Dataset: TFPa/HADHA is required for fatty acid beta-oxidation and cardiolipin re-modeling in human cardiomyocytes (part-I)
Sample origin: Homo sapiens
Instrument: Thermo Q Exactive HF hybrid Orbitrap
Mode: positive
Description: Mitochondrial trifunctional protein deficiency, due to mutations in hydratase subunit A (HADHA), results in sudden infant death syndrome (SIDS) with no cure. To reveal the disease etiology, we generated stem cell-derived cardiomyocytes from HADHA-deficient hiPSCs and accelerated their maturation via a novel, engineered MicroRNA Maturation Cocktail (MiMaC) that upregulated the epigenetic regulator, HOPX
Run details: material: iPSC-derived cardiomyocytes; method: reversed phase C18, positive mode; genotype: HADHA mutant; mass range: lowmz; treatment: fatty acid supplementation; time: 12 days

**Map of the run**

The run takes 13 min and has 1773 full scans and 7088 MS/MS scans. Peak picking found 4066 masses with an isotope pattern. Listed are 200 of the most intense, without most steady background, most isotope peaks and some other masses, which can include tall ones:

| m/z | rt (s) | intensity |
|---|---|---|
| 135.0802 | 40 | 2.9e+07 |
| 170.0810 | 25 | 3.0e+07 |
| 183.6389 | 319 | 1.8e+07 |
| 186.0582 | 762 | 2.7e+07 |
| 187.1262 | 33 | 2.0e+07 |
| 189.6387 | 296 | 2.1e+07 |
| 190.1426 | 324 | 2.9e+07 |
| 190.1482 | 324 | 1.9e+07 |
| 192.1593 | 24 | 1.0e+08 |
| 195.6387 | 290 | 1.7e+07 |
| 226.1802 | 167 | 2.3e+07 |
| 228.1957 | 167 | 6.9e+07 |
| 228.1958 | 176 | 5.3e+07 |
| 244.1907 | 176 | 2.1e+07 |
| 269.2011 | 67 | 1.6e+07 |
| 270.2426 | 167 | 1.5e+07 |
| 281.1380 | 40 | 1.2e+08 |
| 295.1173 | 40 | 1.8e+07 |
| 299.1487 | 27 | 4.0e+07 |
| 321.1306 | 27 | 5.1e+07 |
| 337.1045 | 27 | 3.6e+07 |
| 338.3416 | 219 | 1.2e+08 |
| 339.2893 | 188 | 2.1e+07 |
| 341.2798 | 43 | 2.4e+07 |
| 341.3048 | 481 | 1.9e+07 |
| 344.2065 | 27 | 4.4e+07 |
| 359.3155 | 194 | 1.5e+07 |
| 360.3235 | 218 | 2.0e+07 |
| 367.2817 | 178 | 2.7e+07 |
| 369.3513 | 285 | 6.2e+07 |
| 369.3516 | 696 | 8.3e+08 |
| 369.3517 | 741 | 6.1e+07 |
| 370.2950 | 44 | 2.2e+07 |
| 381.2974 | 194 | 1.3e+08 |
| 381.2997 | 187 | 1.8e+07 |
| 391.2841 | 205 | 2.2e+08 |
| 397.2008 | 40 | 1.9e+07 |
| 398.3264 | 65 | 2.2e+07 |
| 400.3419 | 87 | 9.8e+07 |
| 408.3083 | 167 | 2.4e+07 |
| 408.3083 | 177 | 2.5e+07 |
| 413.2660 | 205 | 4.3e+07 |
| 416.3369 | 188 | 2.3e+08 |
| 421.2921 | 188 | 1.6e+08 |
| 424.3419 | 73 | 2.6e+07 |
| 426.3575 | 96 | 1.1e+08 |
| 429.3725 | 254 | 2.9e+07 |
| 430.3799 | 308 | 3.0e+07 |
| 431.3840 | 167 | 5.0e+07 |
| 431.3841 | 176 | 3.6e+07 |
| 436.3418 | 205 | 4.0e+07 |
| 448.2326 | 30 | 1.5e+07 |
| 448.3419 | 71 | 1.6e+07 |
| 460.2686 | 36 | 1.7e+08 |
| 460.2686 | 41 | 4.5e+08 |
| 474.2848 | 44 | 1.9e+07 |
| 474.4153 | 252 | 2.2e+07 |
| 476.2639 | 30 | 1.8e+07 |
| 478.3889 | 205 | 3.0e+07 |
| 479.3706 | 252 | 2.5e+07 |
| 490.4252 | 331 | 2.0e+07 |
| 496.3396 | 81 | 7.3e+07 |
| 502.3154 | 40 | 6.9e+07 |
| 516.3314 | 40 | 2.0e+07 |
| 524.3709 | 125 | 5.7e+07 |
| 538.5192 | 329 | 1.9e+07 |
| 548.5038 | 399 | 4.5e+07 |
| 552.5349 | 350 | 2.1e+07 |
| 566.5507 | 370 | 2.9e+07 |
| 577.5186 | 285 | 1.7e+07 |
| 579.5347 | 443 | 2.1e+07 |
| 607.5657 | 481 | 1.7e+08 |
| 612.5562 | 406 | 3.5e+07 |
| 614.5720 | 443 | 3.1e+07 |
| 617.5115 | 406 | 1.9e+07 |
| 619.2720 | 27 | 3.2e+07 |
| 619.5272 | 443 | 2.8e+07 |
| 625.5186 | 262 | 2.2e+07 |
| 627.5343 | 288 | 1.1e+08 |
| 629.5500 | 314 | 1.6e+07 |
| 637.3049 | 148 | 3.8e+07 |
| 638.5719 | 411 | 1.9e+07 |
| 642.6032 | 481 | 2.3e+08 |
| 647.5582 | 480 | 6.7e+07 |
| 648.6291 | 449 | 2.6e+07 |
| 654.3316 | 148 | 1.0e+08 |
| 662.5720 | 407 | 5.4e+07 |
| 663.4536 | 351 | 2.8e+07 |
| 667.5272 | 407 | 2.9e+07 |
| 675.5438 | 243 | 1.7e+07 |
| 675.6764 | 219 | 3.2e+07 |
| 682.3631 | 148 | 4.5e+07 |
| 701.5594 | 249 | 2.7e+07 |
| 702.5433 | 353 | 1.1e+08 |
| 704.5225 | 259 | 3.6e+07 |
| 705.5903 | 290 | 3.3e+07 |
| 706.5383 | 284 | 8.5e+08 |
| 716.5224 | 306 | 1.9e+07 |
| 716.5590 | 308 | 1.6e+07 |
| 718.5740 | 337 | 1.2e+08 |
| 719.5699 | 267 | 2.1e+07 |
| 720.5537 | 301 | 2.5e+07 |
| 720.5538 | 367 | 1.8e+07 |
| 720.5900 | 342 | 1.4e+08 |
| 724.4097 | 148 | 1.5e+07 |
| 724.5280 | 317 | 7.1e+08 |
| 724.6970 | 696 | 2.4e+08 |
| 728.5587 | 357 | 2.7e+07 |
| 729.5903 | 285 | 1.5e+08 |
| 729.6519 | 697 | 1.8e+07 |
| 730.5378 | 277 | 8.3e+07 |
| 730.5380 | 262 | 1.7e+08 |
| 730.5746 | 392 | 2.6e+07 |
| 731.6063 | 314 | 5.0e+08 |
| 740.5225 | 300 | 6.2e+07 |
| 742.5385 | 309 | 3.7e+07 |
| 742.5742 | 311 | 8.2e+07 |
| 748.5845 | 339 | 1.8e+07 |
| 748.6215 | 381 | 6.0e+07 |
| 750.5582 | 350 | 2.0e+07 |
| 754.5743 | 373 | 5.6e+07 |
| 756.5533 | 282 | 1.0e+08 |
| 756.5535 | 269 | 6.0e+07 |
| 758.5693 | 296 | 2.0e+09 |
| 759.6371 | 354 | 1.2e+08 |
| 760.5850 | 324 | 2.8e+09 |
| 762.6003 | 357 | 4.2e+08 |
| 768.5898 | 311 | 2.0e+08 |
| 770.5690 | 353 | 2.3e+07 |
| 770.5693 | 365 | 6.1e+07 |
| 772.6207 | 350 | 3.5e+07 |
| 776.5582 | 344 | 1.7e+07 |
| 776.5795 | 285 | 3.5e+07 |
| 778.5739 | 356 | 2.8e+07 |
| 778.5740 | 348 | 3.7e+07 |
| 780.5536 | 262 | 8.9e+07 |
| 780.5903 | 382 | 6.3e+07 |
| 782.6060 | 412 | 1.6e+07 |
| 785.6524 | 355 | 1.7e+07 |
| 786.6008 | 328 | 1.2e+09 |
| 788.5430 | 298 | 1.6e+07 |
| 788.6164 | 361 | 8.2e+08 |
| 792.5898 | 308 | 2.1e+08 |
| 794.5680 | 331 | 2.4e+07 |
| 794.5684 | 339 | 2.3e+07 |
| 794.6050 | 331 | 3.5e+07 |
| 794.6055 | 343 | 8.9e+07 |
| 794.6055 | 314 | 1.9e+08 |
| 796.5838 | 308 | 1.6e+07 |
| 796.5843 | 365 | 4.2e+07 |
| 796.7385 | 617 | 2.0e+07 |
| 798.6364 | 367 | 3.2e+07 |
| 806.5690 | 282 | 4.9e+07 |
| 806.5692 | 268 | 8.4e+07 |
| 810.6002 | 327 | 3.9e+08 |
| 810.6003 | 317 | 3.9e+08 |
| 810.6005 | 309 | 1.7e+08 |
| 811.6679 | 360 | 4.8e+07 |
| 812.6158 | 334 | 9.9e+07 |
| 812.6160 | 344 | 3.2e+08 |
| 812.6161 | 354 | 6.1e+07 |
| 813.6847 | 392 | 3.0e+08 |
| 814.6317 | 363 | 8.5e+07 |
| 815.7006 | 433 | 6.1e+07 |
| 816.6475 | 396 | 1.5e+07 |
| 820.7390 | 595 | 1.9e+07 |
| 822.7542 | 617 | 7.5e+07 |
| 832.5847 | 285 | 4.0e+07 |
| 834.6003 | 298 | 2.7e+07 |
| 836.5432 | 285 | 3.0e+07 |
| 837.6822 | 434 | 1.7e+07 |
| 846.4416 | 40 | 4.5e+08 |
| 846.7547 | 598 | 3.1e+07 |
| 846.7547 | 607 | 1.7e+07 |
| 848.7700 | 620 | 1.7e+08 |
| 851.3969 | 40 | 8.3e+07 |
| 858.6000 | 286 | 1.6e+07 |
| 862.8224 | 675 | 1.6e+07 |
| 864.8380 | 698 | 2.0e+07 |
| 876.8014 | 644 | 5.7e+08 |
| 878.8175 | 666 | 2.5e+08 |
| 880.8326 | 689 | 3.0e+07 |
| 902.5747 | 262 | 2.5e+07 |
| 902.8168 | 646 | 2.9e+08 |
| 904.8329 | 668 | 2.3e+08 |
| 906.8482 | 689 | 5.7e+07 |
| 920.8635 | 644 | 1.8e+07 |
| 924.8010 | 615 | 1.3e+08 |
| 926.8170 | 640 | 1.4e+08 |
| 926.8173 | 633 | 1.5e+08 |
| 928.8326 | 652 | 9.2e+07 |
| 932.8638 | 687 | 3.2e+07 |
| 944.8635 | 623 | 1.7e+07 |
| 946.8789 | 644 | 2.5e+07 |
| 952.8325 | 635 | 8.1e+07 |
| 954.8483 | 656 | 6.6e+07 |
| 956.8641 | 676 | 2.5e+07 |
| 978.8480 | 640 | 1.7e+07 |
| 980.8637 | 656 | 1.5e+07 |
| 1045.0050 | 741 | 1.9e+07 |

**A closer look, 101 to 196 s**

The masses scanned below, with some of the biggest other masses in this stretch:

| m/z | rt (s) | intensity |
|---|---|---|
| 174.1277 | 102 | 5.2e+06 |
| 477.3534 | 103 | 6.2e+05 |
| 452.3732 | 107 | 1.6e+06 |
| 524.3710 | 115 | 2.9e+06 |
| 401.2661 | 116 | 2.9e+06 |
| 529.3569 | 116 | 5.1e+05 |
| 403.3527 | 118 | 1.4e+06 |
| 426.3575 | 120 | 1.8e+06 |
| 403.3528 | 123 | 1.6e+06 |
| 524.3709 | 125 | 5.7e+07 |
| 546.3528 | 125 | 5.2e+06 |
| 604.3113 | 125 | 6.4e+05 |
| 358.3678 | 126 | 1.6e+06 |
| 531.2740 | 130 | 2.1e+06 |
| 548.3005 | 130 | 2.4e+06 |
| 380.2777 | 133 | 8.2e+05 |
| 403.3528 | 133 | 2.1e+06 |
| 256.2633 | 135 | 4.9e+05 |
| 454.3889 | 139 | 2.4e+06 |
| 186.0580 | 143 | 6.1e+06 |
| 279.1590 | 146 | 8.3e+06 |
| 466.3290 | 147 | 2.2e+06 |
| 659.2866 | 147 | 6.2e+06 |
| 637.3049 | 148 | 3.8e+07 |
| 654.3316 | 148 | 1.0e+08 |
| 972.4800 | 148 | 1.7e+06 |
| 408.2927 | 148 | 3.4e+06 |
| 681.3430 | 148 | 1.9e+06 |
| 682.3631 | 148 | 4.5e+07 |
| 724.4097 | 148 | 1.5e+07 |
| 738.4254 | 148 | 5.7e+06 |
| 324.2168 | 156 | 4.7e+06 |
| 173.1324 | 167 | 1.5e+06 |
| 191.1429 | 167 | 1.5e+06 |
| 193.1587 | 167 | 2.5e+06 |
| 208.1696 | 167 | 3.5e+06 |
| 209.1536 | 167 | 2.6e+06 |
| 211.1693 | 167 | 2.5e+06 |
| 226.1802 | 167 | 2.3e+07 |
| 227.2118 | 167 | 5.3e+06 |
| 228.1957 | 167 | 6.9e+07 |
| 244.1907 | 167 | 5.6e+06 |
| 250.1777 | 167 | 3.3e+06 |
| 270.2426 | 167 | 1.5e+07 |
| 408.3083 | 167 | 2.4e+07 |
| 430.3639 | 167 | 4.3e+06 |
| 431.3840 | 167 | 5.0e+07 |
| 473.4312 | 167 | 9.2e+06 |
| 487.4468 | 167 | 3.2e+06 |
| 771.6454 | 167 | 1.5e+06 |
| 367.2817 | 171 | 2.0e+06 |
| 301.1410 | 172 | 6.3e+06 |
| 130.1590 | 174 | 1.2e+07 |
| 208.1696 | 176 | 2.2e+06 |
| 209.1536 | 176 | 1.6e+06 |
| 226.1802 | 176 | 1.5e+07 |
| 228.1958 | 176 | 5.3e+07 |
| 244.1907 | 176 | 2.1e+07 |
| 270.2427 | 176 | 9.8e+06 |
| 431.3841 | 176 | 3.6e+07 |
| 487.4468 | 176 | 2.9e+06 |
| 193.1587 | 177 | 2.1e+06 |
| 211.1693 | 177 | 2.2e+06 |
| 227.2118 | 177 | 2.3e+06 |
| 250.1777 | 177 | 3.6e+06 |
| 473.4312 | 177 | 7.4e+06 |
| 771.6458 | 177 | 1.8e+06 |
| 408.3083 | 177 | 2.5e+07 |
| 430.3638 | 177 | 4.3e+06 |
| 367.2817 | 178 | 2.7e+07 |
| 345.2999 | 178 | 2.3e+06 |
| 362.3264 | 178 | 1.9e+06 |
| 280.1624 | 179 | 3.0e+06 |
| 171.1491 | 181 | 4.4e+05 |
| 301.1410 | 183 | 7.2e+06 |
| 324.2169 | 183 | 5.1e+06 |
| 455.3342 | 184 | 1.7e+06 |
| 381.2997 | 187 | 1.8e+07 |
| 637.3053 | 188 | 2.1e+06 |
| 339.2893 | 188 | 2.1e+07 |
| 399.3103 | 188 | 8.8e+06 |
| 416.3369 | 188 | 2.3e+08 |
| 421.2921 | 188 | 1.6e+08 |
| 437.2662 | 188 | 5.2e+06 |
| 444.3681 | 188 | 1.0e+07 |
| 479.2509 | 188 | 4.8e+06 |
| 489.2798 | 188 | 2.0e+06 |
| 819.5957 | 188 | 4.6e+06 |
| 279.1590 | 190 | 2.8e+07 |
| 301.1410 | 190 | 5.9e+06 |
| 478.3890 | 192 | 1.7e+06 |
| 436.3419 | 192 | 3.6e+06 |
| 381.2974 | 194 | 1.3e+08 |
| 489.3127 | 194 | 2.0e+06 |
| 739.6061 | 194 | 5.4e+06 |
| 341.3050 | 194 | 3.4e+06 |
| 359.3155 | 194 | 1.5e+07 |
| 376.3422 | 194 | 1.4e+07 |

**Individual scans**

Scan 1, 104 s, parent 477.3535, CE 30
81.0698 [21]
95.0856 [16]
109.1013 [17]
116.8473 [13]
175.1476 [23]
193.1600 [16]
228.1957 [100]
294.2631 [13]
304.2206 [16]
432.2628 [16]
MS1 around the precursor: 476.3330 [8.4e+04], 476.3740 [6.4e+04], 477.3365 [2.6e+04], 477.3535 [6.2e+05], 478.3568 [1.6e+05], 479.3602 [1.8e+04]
Candidate ion formulas, none certain: C24H49N2O7+ 0.27. Fragments with one fitting formula: 109.1013 C8H13+, 95.0856 C7H11+, 81.0698 C6H9+.

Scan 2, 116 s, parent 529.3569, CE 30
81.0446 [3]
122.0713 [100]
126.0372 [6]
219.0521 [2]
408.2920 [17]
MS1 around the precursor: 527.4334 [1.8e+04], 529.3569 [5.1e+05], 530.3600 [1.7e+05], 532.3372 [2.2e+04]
C30H49N4O2S+; most likely C30H49N4O2S as [M]+. No structure assigned. Likely class: Diazines.
Peaks: 122.0713 = C6H8N3+; 126.0372 = C6H8NS+
Possible structures for C30H49N4O2S [M]+ (probability): CCCCCCCCC=CCCCCCCCC(=O)OCCc1sc[n+](Cc2cnc(C)nc2N)c1C (in silico) (0.14); something else (0.86)

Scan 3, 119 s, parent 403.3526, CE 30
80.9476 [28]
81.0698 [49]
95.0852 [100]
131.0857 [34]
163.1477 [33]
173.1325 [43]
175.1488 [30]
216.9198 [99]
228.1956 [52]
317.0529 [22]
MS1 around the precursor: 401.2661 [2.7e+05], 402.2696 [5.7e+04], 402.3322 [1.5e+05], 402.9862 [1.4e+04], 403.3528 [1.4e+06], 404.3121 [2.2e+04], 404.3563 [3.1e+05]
Fragments with one fitting formula: 173.1325 C13H17+, 163.1477 C12H19+, 131.0857 C10H11+, 95.0852 C7H11+, 81.0698 C6H9+.

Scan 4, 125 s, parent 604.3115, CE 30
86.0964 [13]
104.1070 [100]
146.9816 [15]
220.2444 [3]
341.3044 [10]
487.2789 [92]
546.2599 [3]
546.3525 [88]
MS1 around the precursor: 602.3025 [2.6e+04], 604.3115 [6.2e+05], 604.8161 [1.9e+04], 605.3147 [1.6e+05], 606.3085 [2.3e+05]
Fragments with one fitting formula: 104.1070 C5H14NO+, 86.0964 C5H12N+.

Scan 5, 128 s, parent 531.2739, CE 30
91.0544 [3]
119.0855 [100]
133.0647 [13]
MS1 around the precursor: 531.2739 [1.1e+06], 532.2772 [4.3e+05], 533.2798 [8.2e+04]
Candidate ion formulas, none certain: C33H39O6+ 0.90. If C33H39O6+: assigned ions: 133.0647 C9H9O+, 119.0855 C9H11+.

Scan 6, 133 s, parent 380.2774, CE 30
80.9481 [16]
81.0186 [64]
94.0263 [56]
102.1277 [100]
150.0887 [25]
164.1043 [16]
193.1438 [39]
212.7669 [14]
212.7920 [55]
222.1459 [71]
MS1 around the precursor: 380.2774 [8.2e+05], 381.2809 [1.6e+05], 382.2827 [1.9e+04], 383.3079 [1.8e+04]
Fragments with one fitting formula: 102.1277 C6H16N+.

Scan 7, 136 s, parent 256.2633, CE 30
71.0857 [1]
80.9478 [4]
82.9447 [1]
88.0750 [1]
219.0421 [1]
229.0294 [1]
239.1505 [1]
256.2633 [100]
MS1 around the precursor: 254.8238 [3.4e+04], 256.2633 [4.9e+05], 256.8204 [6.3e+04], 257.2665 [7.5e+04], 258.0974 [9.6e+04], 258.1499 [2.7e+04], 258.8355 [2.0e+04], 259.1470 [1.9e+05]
Tentative composition C16H34NO+.

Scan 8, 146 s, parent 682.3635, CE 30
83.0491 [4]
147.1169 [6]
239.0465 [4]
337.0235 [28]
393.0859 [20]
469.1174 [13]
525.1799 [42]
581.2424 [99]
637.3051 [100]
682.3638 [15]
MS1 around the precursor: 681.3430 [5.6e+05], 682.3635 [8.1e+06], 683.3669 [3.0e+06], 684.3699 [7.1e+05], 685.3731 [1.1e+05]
Candidate ion formulas, none certain: C35H58NO8P2+ 0.79. The first would be C35H57NO8P2 as [M+H]+. If C35H58NO8P2+: fragments: 637.3051 C33H51O8P2+, 581.2424 C29H43O8P2+, 525.1799 C25H35O8P2+, 469.1174 C21H27O8P2+, 393.0859 C15H23O8P2+, 337.0235 C11H15O8P2+, 239.0465 C11H12O4P+, 147.1169 C11H15+, 83.0491 C5H7O+. Precursor loses C2H7N to 637.3051.

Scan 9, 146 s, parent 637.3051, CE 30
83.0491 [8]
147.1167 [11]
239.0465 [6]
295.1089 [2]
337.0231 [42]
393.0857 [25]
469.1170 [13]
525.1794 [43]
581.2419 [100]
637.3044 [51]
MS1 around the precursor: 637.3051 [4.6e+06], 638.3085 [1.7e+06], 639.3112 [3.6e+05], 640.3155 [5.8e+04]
[M+H]+ of C33H50O8P2; best candidate, uncertain: CC(C)(C)c1ccc(OP2(=O)OCC3(CO2)COP(=O)(Oc2ccc(C(C)(C)C)cc2C(C)(C)C)OC3)c(C(C)(C)C)c1. Likely class: Organic phosphoric acids and derivatives.
Peaks: 83.0491 = C5H7O+; 147.1167 = C11H15+; 239.0465 = C11H12O4P+; 337.0231 = C11H15O8P2+; 393.0857 = C15H23O8P2+; 469.1170 = C21H27O8P2+ (C12H24 lost); 525.1794 = C25H35O8P2+ (C8H16 lost); 581.2419 = C29H43O8P2+ (C4H8 lost); 637.3044 = precursor
Possible structures for C33H50O8P2 [M+H]+ (probability): CC(C)(C)c1ccc(OP2(=O)OCC3(CO2)COP(=O)(Oc2ccc(C(C)(C)C)cc2C(C)(C)C)OC3)c(C(C)(C)C)c1 (0.65); something else (0.35)

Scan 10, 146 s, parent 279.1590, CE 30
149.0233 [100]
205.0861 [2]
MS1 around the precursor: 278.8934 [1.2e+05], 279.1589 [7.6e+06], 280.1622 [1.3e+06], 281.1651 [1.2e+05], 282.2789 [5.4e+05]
C16H23O4+; most likely C16H22O4 as [M+H]+. No structure assigned. Likely class: Benzene and substituted derivatives.
Peaks: 149.0233 = C8H5O3+ (C8H18O lost)
Possible structures for C16H22O4 [M+H]+ (probability): Dibutyl phthalate, CCCCOC(=O)c1ccccc1C(=O)OCCCC (0.44); something else (0.56)

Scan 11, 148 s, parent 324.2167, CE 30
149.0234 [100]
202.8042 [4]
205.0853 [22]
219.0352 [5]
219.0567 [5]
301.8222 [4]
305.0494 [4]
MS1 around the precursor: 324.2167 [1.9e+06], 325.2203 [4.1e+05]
C18H30NO4+; most likely C18H26O4 as [M+NH4]+. No structure assigned. This scan alone may not settle the call.
Peaks: 149.0234 = C8H5O3+

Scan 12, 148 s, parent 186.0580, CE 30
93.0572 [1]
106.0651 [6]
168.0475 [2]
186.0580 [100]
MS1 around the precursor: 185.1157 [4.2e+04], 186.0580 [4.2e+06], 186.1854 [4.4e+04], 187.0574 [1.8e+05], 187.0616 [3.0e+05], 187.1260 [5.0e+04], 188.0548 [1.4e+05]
Tentative composition C8H12NO2S+. The call may need more than this one scan.
Peaks: 93.0572 = C6H7N+•; 106.0651 = C7H8N+ (CH4O2S lost); 168.0475 = C8H10NOS+ (H2O lost); 186.0580 = precursor

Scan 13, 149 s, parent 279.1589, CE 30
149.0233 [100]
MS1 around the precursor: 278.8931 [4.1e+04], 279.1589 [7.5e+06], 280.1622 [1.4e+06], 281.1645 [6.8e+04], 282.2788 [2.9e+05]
C16H23O4+; most likely C16H22O4 as [M+H]+. No structure assigned. Likely class: Benzene and substituted derivatives.
Peaks: 149.0233 = C8H5O3+ (C8H18O lost)
Possible structures for C16H22O4 [M+H]+ (probability): Dibutyl phthalate, CCCCOC(=O)c1ccccc1C(=O)OCCCC (0.44); Octyl hydrogen phthalate, CCCCCCCCOC(=O)c1ccccc1C(=O)O (0.05); Diisobutyl phthalate, CC(C)COC(=O)c1ccccc1C(=O)OCC(C)C (0.05); something else (0.46)

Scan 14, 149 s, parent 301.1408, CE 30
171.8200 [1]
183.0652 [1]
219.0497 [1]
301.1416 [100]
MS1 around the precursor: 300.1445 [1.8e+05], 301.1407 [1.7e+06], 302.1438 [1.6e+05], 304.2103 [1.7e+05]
Ion formula C16H22NaO4+; adduct and structure open. This ion alone may not settle the call.

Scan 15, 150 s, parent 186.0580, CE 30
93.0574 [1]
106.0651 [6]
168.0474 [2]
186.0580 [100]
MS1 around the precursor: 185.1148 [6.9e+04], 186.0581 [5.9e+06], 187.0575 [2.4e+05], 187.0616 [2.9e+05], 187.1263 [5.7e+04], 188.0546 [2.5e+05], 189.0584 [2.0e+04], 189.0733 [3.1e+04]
Tentative composition C8H12NO2S+. The call may need more than this one scan.
Peaks: 93.0574 = C6H7N+•; 106.0651 = C7H8N+ (CH4O2S lost); 168.0474 = C8H10NOS+ (H2O lost); 186.0580 = precursor

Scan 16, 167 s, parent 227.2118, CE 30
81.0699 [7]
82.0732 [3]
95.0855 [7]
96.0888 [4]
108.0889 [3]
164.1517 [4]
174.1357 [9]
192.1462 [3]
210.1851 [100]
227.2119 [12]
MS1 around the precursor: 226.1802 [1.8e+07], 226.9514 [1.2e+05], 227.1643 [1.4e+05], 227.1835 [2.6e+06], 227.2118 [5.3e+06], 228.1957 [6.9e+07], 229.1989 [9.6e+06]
C13H27N2O+; most likely C13H26N2O as [M+H]+. No structure assigned.
Peaks: 81.0699 = C6H9+ (C7H18N2O lost); 95.0855 = C7H11+ (C6H16N2O lost); 210.1851 = C13H24NO+ (NH3 lost); 227.2119 = precursor

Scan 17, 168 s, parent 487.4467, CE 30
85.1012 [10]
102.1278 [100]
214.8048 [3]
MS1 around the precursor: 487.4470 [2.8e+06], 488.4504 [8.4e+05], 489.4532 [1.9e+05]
Tentative composition C28H59N2O4+.
Peaks: 85.1012 = C6H13+; 102.1278 = C6H16N+

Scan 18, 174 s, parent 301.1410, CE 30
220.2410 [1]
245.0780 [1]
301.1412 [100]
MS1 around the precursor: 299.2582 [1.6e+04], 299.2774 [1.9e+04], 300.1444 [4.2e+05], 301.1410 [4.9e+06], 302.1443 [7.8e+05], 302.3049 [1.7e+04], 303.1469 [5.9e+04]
Tentative composition C16H22NaO4+. This scan alone may not settle the call.

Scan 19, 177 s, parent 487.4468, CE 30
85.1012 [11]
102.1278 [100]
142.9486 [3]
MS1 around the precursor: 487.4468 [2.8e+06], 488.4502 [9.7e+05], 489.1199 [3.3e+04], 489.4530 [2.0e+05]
Tentative composition C28H59N2O4+.
Peaks: 85.1012 = C6H13+; 102.1278 = C6H16N+
Possible structures for C14H29NO2 [2M+H]+ (probability): CCCCCCNC(=O)CCCCCCCO (in silico) (0.12); something else (0.88)

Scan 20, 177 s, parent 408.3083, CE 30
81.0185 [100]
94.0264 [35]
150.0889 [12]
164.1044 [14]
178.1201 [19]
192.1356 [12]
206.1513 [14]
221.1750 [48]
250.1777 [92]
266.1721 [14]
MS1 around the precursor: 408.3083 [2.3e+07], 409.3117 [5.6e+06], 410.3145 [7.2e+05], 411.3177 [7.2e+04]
Candidate ion formulas, none certain: C22H43NNaO4+ 0.53. The first would be C22H43NO4 as [M+Na]+. If C22H43NNaO4+: peaks explained: 266.1721 C13H25NNaO3+, 250.1777 C13H25NNaO2+, 221.1750 C11H25O4+, 206.1513 C11H21NNaO+, 192.1356 C10H19NNaO+, 178.1201 C9H17NNaO+, 164.1044 C8H15NNaO+, 150.0889 C7H13NNaO+, 94.0264 C3H5NNaO+.

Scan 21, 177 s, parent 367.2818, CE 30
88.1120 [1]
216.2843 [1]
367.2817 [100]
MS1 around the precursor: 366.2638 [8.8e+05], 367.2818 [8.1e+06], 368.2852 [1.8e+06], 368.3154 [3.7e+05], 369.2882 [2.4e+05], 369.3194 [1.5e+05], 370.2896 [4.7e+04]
Ion formula C20H40NaO4+; adduct and structure open. This ion alone may not settle the call.

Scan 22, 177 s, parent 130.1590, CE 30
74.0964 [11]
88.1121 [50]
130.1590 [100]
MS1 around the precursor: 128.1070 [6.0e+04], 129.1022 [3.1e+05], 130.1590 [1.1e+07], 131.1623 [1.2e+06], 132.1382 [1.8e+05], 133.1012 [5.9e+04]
Ion formula C8H20N+; adduct and structure open. Likely class: Organonitrogen compounds.
Peaks: 74.0964 = C4H12N+ (C4H8 lost); 88.1121 = C5H14N+ (C3H6 lost); 130.1590 = precursor

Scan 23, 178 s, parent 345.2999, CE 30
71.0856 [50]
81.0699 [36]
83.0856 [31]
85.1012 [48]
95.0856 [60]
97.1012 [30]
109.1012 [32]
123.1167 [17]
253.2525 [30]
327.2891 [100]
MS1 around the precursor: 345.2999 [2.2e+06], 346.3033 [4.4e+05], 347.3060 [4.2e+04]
Appears at about the same time as scan 21, and the two masses fit one molecule, C20H40O4, as [M+Na]+ there and [M+H]+ here. Probably MG 17:0, C20H40O4, as [M+H]+.
Peaks: 71.0856 = C5H11+; 81.0699 = C6H9+; 83.0856 = C6H11+; 85.1012 = C6H13+; 95.0856 = C7H11+; 97.1012 = C7H13+; 109.1012 = C8H13+; 123.1167 = C9H15+; 253.2525 = C17H33O+ (C3H8O3 lost); 327.2891 = C20H39O3+ (H2O lost)

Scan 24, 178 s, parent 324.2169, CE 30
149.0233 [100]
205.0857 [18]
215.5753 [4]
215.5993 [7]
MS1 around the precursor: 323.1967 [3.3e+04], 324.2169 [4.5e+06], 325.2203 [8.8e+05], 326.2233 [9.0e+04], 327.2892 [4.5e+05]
Ion formula C18H30NO4+; adduct and structure open. Likely class: Benzene and substituted derivatives.
Peaks: 149.0233 = C8H5O3+
Possible structures for C18H26O4 [M+NH4]+ (probability): Dipentyl phthalate, CCCCCOC(=O)c1ccccc1C(=O)OCCCCC (0.10); something else (0.90)

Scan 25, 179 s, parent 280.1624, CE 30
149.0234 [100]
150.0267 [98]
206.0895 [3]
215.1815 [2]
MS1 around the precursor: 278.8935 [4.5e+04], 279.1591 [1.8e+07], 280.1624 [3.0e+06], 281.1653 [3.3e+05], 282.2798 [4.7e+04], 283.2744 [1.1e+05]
Tentatively Dibutyl phthalate, CCCCOC(=O)c1ccccc1C(=O)OCCCC or a related isomer (C16H22O4, [M+H]+). Likely class: Benzene and substituted derivatives. The selected precursor is its M+1 isotope peak.

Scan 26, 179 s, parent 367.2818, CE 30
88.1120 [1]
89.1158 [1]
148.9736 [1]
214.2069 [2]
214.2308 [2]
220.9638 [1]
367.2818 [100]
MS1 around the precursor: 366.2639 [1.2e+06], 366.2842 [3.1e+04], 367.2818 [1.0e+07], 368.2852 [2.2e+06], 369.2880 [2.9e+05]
Appears at about the same time as scan 23, and the two masses fit one molecule, C20H40O4, as [M+H]+ there and [M+Na]+ here. That would make the ion C20H40NaO4+.

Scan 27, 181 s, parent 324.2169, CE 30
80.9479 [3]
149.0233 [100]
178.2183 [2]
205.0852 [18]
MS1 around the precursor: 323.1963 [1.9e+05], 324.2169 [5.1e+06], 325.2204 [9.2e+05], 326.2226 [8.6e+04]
C18H30NO4+; most likely C18H26O4 as [M+NH4]+. No structure assigned. Likely class: Benzene and substituted derivatives.
Peaks: 149.0233 = C8H5O3+
Possible structures for C18H26O4 [M+NH4]+ (probability): 1-O-butyl 2-O-hexyl benzene-1,2-dicarboxylate, CCCCCCOC(=O)c1ccccc1C(=O)OCCCC (0.12); something else (0.88)

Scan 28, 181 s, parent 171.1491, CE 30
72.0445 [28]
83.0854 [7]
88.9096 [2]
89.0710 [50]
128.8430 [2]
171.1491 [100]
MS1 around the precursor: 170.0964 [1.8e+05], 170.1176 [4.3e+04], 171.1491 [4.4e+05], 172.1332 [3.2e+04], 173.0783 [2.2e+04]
C9H19N2O+; most likely C9H18N2O as [M+H]+. No structure assigned.
Peaks: 72.0445 = C3H6NO+ (C6H13N lost); 83.0854 = C6H11+ (C3H8N2O lost); 89.0710 = C3H9N2O+ (C6H10 lost); 171.1491 = precursor
Possible structures for C9H18N2O [M+H]+ (probability): 3-Cyclohexyl-1,1-dimethylurea, CN(C)C(=O)NC1CCCCC1 (0.23); something else (0.77)

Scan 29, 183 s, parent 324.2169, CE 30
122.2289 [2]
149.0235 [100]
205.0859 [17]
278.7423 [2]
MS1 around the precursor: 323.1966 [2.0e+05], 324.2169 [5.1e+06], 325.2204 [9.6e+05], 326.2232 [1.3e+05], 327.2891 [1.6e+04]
Ion formula C18H30NO4+; adduct and structure open. Likely class: Benzene and substituted derivatives.
Peaks: 149.0235 = C8H5O3+

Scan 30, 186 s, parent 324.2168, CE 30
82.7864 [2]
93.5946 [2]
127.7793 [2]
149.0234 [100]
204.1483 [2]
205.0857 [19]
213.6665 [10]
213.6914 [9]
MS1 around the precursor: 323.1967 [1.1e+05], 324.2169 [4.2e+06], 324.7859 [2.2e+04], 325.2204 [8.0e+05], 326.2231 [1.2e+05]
Ion formula C18H30NO4+; adduct and structure open. Likely class: Benzene and substituted derivatives.
Peaks: 149.0234 = C8H5O3+

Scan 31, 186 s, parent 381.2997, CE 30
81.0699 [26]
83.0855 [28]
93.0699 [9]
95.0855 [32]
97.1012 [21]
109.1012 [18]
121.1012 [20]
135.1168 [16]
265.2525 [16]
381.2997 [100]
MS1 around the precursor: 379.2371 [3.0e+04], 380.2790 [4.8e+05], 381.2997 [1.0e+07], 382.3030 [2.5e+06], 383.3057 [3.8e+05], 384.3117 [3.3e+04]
Ion formula C23H41O4+; adduct and structure open. Likely class: Glycerolipids.
Peaks: 81.0699 = C6H9+; 83.0855 = C6H11+; 93.0699 = C7H9+; 95.0855 = C7H11+; 97.1012 = C7H13+; 109.1012 = C8H13+; 121.1012 = C9H13+; 135.1168 = C10H15+; 265.2525 = C18H33O+ (C5H8O3 lost); 381.2997 = precursor

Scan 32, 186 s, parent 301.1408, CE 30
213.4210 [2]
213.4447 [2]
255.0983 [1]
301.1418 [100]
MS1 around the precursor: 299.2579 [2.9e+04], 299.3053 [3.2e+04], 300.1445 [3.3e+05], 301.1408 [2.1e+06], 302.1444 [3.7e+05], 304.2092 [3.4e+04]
Ion formula C16H22NaO4+; adduct and structure open. This scan alone may not settle the call.

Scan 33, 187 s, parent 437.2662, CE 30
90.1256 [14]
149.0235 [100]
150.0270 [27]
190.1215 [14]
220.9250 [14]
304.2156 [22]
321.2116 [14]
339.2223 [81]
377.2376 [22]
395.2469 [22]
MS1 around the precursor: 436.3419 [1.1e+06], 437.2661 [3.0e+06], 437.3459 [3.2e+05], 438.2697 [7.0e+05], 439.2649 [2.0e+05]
Ion formula C23H42KO5+; adduct and structure open. This ion alone may not settle the call.

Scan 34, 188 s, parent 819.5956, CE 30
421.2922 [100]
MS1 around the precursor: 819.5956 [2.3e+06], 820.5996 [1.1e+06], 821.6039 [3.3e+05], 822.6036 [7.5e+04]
Appears at about the same time as scan 33, and together they fit one molecule, C23H42O5, as [M+K]+ there and [2M+Na]+ here. So this ion is probably C46H84NaO10+.
Peaks: 421.2922 = C23H42NaO5+

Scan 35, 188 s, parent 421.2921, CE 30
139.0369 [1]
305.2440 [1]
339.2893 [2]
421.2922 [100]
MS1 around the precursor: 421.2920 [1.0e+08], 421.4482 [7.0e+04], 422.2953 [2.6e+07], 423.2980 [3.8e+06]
Elutes with scan 33, and the two masses fit one molecule, C23H42O5, as [M+K]+ there and [M+Na]+ here. That would make the ion C23H42NaO5+.
Peaks: 139.0369 = C5H8NaO3+; 339.2893 = C21H39O3+ (C2H3NaO2 lost); 421.2922 = precursor

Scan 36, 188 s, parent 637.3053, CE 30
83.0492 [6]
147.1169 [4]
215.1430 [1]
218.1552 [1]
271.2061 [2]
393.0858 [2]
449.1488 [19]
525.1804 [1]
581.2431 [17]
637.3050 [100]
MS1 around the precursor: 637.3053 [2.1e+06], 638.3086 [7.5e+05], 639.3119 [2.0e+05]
Tentative composition C33H51O8P2+.
Peaks: 83.0492 = C5H7O+; 147.1169 = C11H15+; 215.1430 = C15H19O+; 271.2061 = C19H27O+; 393.0858 = C15H23O8P2+; 449.1488 = C19H31O8P2+ (C14H20 lost); 525.1804 = C25H35O8P2+ (C8H16 lost); 581.2431 = C29H43O8P2+ (C4H8 lost); 637.3050 = precursor
Possible structures for C33H50O8P2 [M+H]+ (probability): CC(C)(C)c1ccc(OP2(=O)OCC3(CO2)COP(=O)(Oc2ccc(C(C)(C)C)cc2C(C)(C)C)OC3)c(C(C)(C)C)c1 (0.41); something else (0.59)

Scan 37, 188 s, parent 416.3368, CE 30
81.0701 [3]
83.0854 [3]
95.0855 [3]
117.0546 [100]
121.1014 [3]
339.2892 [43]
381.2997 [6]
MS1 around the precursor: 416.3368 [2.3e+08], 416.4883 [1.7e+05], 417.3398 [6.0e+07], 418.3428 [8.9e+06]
Elutes with scan 33, and together they fit one molecule, C23H42O5, as [M+K]+ there and [M+NH4]+ here. So this ion is probably C23H46NO5+.
Peaks: 117.0546 = C5H9O3+; 339.2892 = C21H39O3+ (C2H7NO2 lost); 381.2997 = C23H41O4+ (H2O + NH3 lost)

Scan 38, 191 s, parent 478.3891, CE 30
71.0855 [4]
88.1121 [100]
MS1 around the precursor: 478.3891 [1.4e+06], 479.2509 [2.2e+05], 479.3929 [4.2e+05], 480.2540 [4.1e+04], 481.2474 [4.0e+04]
Ion formula C29H52NO4+; adduct and structure open. Likely class: Steroids and steroid derivatives.
Peaks: 71.0855 = C5H11+; 88.1121 = C5H14N+

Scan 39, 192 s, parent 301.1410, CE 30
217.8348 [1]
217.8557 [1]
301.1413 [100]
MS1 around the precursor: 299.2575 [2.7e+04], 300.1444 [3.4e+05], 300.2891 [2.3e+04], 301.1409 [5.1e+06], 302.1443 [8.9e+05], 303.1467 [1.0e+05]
Ion formula C16H22NaO4+; adduct and structure open. This scan alone may not settle the call.

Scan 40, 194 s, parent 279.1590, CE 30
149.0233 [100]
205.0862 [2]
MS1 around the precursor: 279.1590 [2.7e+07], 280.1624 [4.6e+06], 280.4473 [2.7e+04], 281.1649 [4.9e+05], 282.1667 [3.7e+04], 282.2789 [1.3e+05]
C16H23O4+; most likely C16H22O4 as [M+H]+. No structure assigned. Likely class: Benzene and substituted derivatives.
Peaks: 149.0233 = C8H5O3+ (C8H18O lost)
Possible structures for C16H22O4 [M+H]+ (probability): Dibutyl phthalate, CCCCOC(=O)c1ccccc1C(=O)OCCCC (0.44); Diisobutyl phthalate, CC(C)COC(=O)c1ccccc1C(=O)OCC(C)C (0.10); Octyl hydrogen phthalate, CCCCCCCCOC(=O)c1ccccc1C(=O)O (0.07); something else (0.39)

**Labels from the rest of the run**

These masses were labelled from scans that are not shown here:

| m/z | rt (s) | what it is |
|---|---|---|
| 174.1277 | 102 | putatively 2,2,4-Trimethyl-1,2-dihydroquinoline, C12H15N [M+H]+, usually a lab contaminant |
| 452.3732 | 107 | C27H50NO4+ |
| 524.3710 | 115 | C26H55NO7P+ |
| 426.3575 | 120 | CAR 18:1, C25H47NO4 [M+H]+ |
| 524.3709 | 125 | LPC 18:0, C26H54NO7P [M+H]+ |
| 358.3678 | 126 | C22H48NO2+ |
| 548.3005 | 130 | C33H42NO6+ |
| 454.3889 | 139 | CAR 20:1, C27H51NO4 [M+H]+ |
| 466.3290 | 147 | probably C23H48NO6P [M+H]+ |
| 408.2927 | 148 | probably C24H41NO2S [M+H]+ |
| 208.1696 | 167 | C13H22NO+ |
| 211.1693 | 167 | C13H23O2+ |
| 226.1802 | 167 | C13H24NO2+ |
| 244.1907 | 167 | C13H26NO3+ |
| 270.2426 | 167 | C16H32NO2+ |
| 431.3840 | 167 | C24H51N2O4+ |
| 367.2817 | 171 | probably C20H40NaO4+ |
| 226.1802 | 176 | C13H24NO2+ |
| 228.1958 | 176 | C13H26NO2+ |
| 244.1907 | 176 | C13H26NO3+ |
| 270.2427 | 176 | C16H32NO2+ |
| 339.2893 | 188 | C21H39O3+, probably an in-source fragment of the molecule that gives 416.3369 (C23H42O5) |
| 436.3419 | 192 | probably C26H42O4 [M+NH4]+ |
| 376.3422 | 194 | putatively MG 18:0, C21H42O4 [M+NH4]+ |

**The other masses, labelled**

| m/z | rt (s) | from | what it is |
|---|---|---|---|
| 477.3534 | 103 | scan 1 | unassigned |
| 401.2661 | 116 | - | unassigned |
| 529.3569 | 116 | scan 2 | probably C30H49N4O2S [M]+ |
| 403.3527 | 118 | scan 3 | unassigned |
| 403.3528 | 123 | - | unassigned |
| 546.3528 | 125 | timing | probably [M+Na]+ of the molecule that gives 524.3709 (LPC 18:0) |
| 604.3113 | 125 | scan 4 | unassigned |
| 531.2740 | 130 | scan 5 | unassigned |
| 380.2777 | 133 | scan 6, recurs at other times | unassigned (perhaps background, or a peak's tail) |
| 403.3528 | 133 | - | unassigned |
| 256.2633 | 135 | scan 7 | tentatively C16H34NO+ |
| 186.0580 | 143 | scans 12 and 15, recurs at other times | tentatively C8H12NO2S+ (perhaps background, or a peak's tail) |
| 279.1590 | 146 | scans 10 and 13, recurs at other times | probably C16H22O4 [M+H]+ (perhaps background, or a peak's tail) |
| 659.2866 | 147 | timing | probably [M+Na]+ of the molecule that gives 637.3049 (C33H50O8P2), usually a lab contaminant |
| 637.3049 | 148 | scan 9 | tentatively CC(C)(C)c1ccc(OP2(=O)OCC3(CO2)COP(=O)(Oc2ccc(C(C)(C)C)cc2C(C)(C)C)OC3)c(C(C)(C)C)c1, C33H50O8P2 [M+H]+, usually a lab contaminant |
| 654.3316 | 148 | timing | probably [M+NH4]+ of the molecule that gives 637.3049 (C33H50O8P2), usually a lab contaminant |
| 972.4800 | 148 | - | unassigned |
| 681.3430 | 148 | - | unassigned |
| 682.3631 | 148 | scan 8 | unassigned |
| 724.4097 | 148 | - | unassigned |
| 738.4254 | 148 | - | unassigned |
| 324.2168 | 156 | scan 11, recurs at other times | probably C18H26O4 [M+NH4]+ (perhaps background, or a peak's tail) |
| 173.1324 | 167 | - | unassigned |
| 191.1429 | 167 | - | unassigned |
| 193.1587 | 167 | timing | probably [M+H-H2O]+ of the molecule that gives 211.1693 (C13H22O2) |
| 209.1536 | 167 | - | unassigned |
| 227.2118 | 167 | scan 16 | probably C13H26N2O [M+H]+ |
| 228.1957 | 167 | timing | probably [M+NH4]+ of the molecule that gives 211.1693 (C13H22O2) |
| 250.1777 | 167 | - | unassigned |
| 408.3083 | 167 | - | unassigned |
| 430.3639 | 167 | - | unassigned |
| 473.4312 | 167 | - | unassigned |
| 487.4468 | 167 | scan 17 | tentatively C28H59N2O4+ |
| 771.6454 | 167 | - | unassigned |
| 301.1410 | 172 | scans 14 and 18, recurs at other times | probably C16H22NaO4+ (perhaps background, or a peak's tail) |
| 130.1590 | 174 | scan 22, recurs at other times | C8H20N+ (perhaps background, or a peak's tail) |
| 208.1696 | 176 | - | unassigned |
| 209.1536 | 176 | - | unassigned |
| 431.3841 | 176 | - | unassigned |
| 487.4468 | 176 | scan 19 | tentatively C28H59N2O4+ |
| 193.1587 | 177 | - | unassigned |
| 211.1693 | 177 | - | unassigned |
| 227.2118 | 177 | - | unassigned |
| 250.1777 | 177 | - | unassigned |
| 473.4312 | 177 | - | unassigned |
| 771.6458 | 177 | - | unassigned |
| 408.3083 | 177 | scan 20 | unassigned |
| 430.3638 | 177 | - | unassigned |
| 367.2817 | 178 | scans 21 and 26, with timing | probably [M+Na]+ of the molecule that gives 345.2999 (likely MG 17:0) |
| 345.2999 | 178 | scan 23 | likely MG 17:0, C20H40O4 [M+H]+ |
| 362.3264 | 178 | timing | probably [M+NH4]+ of the molecule that gives 345.2999 (likely MG 17:0) |
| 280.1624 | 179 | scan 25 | perhaps an isotope peak of C16H23O4+ |
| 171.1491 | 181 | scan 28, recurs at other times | probably C9H18N2O [M+H]+ (perhaps background, or a peak's tail) |
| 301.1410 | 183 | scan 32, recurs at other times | probably C16H22NaO4+ (perhaps background, or a peak's tail) |
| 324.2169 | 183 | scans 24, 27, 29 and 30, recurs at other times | probably C18H26O4 [M+NH4]+ (perhaps background, or a peak's tail) |
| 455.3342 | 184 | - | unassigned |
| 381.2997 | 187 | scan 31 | C23H41O4+ |
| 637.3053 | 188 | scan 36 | tentatively C33H51O8P2+ |
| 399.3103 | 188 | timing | probably [M+H]+ of the molecule that gives 416.3369 (C23H42O5) |
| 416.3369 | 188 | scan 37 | C23H46NO5+, which with 399.3103, 421.2921, 437.2662, 819.5957 and 339.2893 fits [M+NH4]+ of C23H42O5 |
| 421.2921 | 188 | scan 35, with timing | probably [M+Na]+ of the molecule that gives 416.3369 (C23H42O5) |
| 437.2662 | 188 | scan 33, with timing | probably [M+K]+ of the molecule that gives 416.3369 (C23H42O5) |
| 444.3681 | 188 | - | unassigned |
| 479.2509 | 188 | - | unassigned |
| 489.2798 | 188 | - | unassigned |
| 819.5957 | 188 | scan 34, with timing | probably [2M+Na]+ of the molecule that gives 416.3369 (C23H42O5) |
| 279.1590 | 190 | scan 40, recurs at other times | probably C16H22O4 [M+H]+ (perhaps background, or a peak's tail) |
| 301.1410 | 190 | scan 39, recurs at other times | probably C16H22NaO4+ (perhaps background, or a peak's tail) |
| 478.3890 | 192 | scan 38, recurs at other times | C29H52NO4+ (perhaps background, or a peak's tail) |
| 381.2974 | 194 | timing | probably [M+Na]+ of the molecule that gives 376.3422 (putatively MG 18:0) |
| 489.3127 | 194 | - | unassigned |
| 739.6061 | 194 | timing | probably [2M+Na]+ of the molecule that gives 376.3422 (putatively MG 18:0) |
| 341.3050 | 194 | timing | probably [M+H-H2O]+ of the molecule that gives 376.3422 (putatively MG 18:0) |
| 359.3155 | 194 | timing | probably [M+H]+ of the molecule that gives 376.3422 (putatively MG 18:0) |

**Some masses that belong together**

- At 125 s, 2 masses probably come from one molecule, LPC 18:0 (C26H54NO7P): 524.3709 [M+H]+ and 546.3528 [M+Na]+.
- At 148 s, 3 masses probably come from one molecule, tentatively CC(C)(C)c1ccc(OP2(=O)OCC3(CO2)COP(=O)(Oc2ccc(C(C)(C)C)cc2C(C)(C)C)OC3)c(C(C)(C)C)c1 (C33H50O8P2), usually a lab contaminant: 637.3049 [M+H]+, 659.2866 [M+Na]+ and 654.3316 [M+NH4]+.
- At 167 s, 3 masses probably come from one molecule, C13H22O2: 211.1693 [M+H]+, 228.1957 [M+NH4]+ and 193.1587 [M+H-H2O]+.
- At 178 s, 3 masses probably come from one molecule, likely MG 17:0 (C20H40O4): 345.2999 [M+H]+, 367.2817 [M+Na]+ and 362.3264 [M+NH4]+.
- At 188 s, 6 masses probably come from one molecule, C23H42O5: 416.3369 [M+NH4]+, 399.3103 [M+H]+, 421.2921 [M+Na]+, 437.2662 [M+K]+, 819.5957 [2M+Na]+ and 339.2893 fragment.
- At 194 s, 5 masses probably come from one molecule, putatively MG 18:0 (C21H42O4): 376.3422 [M+NH4]+, 359.3155 [M+H]+, 381.2974 [M+Na]+, 341.3050 [M+H-H2O]+ and 739.6061 [2M+Na]+.